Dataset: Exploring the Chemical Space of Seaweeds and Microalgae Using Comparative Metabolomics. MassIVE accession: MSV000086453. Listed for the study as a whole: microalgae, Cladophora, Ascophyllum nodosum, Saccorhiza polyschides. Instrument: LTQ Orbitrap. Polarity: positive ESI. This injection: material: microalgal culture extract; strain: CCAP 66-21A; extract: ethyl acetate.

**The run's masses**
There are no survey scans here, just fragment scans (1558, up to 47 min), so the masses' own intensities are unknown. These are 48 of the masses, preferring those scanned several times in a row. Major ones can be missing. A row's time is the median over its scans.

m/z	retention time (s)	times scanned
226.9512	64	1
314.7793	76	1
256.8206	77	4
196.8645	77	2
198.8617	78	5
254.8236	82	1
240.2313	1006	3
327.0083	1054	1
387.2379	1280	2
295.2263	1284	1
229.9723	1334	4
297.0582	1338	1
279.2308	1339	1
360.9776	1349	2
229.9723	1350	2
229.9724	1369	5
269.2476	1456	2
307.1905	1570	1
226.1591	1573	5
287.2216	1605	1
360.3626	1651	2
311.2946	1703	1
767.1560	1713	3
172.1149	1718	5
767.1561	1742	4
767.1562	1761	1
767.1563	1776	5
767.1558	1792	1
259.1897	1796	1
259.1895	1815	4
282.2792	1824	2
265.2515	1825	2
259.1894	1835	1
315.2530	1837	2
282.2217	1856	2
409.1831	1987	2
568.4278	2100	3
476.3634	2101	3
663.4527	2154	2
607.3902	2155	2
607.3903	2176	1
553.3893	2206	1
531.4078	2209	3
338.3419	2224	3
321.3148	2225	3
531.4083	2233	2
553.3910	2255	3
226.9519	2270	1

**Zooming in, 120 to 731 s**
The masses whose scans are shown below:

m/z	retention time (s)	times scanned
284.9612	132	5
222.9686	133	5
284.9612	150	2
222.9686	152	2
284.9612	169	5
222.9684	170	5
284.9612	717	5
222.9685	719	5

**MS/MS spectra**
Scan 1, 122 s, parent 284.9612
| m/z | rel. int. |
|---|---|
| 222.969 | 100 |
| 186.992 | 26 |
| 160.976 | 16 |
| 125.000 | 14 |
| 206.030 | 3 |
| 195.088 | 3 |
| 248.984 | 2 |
C6H12Cl3O4P, seen as [M+H]+. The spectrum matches Tris(2-chloroethyl) phosphate, O=P(OCCCl)(OCCCl)OCCCl (MSI level 2). Belongs to Organic acids and derivatives > Organic phosphoric acids and derivatives.
Peaks:
- 248.984 C6H12Cl2O4P+ (loss of HCl)

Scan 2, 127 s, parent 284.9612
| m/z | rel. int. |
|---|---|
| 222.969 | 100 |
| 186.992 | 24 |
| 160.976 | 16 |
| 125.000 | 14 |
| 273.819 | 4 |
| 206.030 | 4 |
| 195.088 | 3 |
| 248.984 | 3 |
C6H12Cl3O4P, seen as [M+H]+. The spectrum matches Tris(2-chloroethyl) phosphate, O=P(OCCCl)(OCCCl)OCCCl (MSI level 2). Belongs to Organic acids and derivatives / Organic phosphoric acids and derivatives.
Peaks:
- 248.984 C6H12Cl2O4P+ (loss of HCl)

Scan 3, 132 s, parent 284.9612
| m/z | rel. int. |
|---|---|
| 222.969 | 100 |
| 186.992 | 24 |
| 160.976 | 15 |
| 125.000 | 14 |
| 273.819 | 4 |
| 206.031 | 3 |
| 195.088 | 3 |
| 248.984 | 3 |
Tris(2-chloroethyl) phosphate, C6H12Cl3O4P, [M+H]+, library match (level 2). SMILES C(Cl)COP(=O)(OCCCl)OCCCl. Belongs to Organic phosphoric acids and derivatives.
Peaks:
- 248.984 C6H12Cl2O4P+ (loss of HCl)

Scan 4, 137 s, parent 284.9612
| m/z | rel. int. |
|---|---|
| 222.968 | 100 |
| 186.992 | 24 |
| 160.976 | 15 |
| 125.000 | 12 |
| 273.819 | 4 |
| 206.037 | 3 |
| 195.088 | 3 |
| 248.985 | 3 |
C6H12Cl3O4P, seen as [M+H]+. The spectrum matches Tris(2-chloroethyl) phosphate, O=P(OCCCl)(OCCCl)OCCCl (MSI level 2). Belongs to Organic acids and derivatives > Organic phosphoric acids and derivatives.
Peaks:
- 248.985 C6H12Cl2O4P+ (loss of HCl)

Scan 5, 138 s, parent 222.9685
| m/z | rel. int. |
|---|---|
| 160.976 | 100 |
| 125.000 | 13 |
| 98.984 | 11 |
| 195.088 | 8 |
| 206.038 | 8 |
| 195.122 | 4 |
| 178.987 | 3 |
Composition C4H10Cl2O4P+; not identified further. Possibly formed in the source.

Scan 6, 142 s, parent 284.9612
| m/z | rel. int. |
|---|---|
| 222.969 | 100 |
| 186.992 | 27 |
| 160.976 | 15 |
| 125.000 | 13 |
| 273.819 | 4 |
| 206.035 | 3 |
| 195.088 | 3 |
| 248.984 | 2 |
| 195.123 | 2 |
C6H12Cl3O4P, seen as [M+H]+. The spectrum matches Tris(2-chloroethyl) phosphate, O=P(OCCCl)(OCCCl)OCCCl (MSI level 2). (Organic acids and derivatives / Organic phosphoric acids and derivatives).
Peaks:
- 248.984 C6H12Cl2O4P+ (loss of HCl)

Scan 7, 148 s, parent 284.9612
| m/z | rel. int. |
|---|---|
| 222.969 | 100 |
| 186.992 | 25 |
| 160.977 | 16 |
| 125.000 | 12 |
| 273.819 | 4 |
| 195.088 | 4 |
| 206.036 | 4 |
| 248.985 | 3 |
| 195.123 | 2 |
Level 2: Tris(2-chloroethyl) phosphate | C6H12Cl3O4P | [M+H]+ | O=P(OCCCl)(OCCCl)OCCCl Regioisomers cannot be ruled out by MS2. Class: Organic acids and derivatives > Organic phosphoric acids and derivatives.
Peaks:
- 248.985 C6H12Cl2O4P+ (loss of HCl)

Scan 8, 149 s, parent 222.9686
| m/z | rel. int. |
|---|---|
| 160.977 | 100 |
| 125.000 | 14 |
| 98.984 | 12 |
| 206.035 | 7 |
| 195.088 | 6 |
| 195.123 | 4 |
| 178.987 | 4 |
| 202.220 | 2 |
Composition C4H10Cl2O4P+; not identified further. Possibly formed in the source.

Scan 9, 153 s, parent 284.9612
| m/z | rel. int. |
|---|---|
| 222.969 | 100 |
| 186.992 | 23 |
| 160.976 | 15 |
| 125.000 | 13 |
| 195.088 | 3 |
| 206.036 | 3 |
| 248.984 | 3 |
C6H12Cl3O4P, seen as [M+H]+. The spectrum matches Tris(2-chloroethyl) phosphate, O=P(OCCCl)(OCCCl)OCCCl (MSI level 2). Belongs to Organic phosphoric acids and derivatives.
Peaks:
- 248.984 C6H12Cl2O4P+ (loss of HCl)

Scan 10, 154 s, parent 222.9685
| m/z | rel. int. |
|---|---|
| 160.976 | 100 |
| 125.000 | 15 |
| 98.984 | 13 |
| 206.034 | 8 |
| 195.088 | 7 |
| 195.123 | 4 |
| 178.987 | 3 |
Composition C4H10Cl2O4P+; not identified further. Possibly formed in the source.

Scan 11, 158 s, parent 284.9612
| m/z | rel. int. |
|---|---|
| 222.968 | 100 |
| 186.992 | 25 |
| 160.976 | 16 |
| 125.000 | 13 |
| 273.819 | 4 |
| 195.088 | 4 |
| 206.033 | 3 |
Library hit: Tris(2-chloroethyl) phosphate; C6H12Cl3O4P; [M+H]+; O=P(OCCCl)(OCCCl)OCCCl. Class: Organic acids and derivatives / Organic phosphoric acids and derivatives.

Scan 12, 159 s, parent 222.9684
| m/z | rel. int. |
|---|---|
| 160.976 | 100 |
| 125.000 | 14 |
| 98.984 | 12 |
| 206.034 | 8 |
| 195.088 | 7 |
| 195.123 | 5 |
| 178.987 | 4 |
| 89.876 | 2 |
Composition C4H10Cl2O4P+; not identified further. Possibly formed in the source.

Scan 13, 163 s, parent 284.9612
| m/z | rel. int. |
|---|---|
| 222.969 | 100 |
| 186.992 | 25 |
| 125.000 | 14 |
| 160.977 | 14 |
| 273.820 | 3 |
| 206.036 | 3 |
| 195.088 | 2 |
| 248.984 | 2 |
Neutral formula C6H12Cl3O4P ([M+H]+); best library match Tris(2-chloroethyl) phosphate, SMILES C(Cl)COP(=O)(OCCCl)OCCCl. Class: Organic acids and derivatives > Organic phosphoric acids and derivatives.
Peaks:
- 248.984 C6H12Cl2O4P+ (loss of HCl)

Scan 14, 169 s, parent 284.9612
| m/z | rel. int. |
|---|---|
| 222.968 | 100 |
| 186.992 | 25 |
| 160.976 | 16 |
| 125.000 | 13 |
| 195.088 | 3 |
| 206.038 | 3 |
Neutral formula C6H12Cl3O4P ([M+H]+); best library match Tris(2-chloroethyl) phosphate, SMILES O=P(OCCCl)(OCCCl)OCCCl. Class: Organic phosphoric acids and derivatives.

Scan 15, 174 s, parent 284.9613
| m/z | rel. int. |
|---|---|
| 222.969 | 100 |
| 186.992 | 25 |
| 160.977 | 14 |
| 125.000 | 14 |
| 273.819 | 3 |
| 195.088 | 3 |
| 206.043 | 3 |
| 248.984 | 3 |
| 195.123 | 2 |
Tris(2-chloroethyl) phosphate, C6H12Cl3O4P, [M+H]+, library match (level 2). SMILES O=P(OCCCl)(OCCCl)OCCCl. Compound class: Organic acids and derivatives / Organic phosphoric acids and derivatives.
Peaks:
- 248.984 C6H12Cl2O4P+ (loss of HCl)

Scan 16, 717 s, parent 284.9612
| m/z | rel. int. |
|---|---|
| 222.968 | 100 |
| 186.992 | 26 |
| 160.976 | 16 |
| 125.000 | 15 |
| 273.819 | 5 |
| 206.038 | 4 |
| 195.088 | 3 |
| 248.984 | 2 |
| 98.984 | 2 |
Putatively Tris(2-chloroethyl) phosphate (C6H12Cl3O4P, [M+H]+): O=P(OCCCl)(OCCCl)OCCCl. (Organic acids and derivatives > Organic phosphoric acids and derivatives).
Peaks:
- 248.984 C6H12Cl2O4P+ (loss of HCl)

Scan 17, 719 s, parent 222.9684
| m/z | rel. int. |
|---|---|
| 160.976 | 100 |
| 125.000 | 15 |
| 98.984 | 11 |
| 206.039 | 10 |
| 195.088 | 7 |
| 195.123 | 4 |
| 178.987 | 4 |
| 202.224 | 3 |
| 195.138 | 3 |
Composition C4H10Cl2O4P+; not identified further. Possibly formed in the source.

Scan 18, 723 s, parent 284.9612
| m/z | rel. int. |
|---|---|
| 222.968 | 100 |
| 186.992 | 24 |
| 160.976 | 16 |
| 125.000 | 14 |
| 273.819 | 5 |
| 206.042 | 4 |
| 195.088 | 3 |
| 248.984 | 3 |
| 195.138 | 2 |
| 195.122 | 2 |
Tris(2-chloroethyl) phosphate, C6H12Cl3O4P, [M+H]+, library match (level 2). SMILES O=P(OCCCl)(OCCCl)OCCCl. Compound class: Organic acids and derivatives > Organic phosphoric acids and derivatives.
Peaks:
- 248.984 C6H12Cl2O4P+ (loss of HCl)

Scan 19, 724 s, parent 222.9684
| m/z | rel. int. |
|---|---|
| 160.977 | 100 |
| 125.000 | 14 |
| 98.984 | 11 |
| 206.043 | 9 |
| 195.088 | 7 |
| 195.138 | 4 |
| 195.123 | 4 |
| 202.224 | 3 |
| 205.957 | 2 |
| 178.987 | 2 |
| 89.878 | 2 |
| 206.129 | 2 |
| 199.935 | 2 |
Composition C4H10Cl2O4P+; not identified further. Possibly formed in the source.

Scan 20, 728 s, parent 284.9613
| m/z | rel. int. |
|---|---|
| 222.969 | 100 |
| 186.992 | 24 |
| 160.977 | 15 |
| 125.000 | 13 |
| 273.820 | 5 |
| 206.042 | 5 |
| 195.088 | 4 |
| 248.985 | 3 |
Level 2: Tris(2-chloroethyl) phosphate | C6H12Cl3O4P | [M+H]+ | O=P(OCCCl)(OCCCl)OCCCl. Compound class: Organic acids and derivatives > Organic phosphoric acids and derivatives.
Peaks:
- 248.985 C6H12Cl2O4P+ (loss of HCl)

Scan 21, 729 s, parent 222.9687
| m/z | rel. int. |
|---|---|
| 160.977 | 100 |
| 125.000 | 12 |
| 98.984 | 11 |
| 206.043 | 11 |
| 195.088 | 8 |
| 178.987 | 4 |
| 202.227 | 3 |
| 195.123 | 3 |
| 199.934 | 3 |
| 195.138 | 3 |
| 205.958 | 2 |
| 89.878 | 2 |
Composition C4H10Cl2O4P+; not identified further. Possibly formed in the source.

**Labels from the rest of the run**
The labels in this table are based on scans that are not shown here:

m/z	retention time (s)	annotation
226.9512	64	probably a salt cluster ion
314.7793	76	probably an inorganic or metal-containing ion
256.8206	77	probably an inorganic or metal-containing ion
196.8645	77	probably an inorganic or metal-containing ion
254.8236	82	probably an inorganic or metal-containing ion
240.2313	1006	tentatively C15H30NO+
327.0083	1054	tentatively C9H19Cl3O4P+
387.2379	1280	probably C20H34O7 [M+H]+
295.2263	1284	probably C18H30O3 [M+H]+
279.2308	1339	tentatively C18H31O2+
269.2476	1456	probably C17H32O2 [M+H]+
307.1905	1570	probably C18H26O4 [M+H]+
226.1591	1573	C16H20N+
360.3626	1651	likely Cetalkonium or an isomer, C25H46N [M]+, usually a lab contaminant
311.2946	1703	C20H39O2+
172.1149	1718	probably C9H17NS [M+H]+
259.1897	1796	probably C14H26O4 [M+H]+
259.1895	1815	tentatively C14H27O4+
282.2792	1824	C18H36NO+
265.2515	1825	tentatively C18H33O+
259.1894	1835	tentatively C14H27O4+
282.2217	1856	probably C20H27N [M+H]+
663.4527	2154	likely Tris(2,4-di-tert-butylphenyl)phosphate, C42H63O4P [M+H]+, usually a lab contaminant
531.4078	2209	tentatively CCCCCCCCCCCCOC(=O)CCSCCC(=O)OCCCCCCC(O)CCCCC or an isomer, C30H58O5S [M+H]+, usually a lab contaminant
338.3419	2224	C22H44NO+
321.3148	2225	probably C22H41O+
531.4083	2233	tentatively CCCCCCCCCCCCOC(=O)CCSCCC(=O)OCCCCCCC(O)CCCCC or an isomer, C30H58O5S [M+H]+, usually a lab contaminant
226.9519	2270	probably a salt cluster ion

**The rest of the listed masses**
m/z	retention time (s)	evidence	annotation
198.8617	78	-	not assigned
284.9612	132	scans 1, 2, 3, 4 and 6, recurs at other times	putatively Tris(2-chloroethyl) phosphate, C6H12Cl3O4P [M+H]+, usually a lab contaminant (perhaps background, or a peak's tail)
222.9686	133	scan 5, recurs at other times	probably C4H10Cl2O4P+ (perhaps background, or a peak's tail)
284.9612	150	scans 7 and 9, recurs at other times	putatively Tris(2-chloroethyl) phosphate, C6H12Cl3O4P [M+H]+, usually a lab contaminant (perhaps background, or a peak's tail)
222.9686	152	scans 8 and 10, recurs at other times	probably C4H10Cl2O4P+ (perhaps background, or a peak's tail)
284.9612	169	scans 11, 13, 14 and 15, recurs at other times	putatively Tris(2-chloroethyl) phosphate, C6H12Cl3O4P [M+H]+, usually a lab contaminant (perhaps background, or a peak's tail)
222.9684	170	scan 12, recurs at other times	probably C4H10Cl2O4P+ (perhaps background, or a peak's tail)
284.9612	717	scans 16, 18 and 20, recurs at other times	putatively Tris(2-chloroethyl) phosphate, C6H12Cl3O4P [M+H]+, usually a lab contaminant (perhaps background, or a peak's tail)
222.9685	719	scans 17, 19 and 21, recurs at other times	probably C4H10Cl2O4P+ (perhaps background, or a peak's tail)
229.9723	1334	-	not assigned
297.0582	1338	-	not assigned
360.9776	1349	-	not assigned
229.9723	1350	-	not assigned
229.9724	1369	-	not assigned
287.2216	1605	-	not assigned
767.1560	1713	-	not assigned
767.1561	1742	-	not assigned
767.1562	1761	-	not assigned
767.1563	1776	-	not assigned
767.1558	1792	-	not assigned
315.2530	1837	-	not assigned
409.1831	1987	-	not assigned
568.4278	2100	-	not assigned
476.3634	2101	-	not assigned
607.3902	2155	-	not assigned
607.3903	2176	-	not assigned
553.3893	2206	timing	probably [M+Na]+ of the molecule that gives 531.4078 (tentatively CCCCCCCCCCCCOC(=O)CCSCCC(=O)OCCCCCCC(O)CCCCC or an isomer), usually a lab contaminant
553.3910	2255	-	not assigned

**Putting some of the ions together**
- At 2209 s, 2 masses probably come from one molecule, tentatively CCCCCCCCCCCCOC(=O)CCSCCC(=O)OCCCCCCC(O)CCCCC or an isomer (C30H58O5S), usually a lab contaminant: 531.4078 [M+H]+ and 553.3893 [M+Na]+.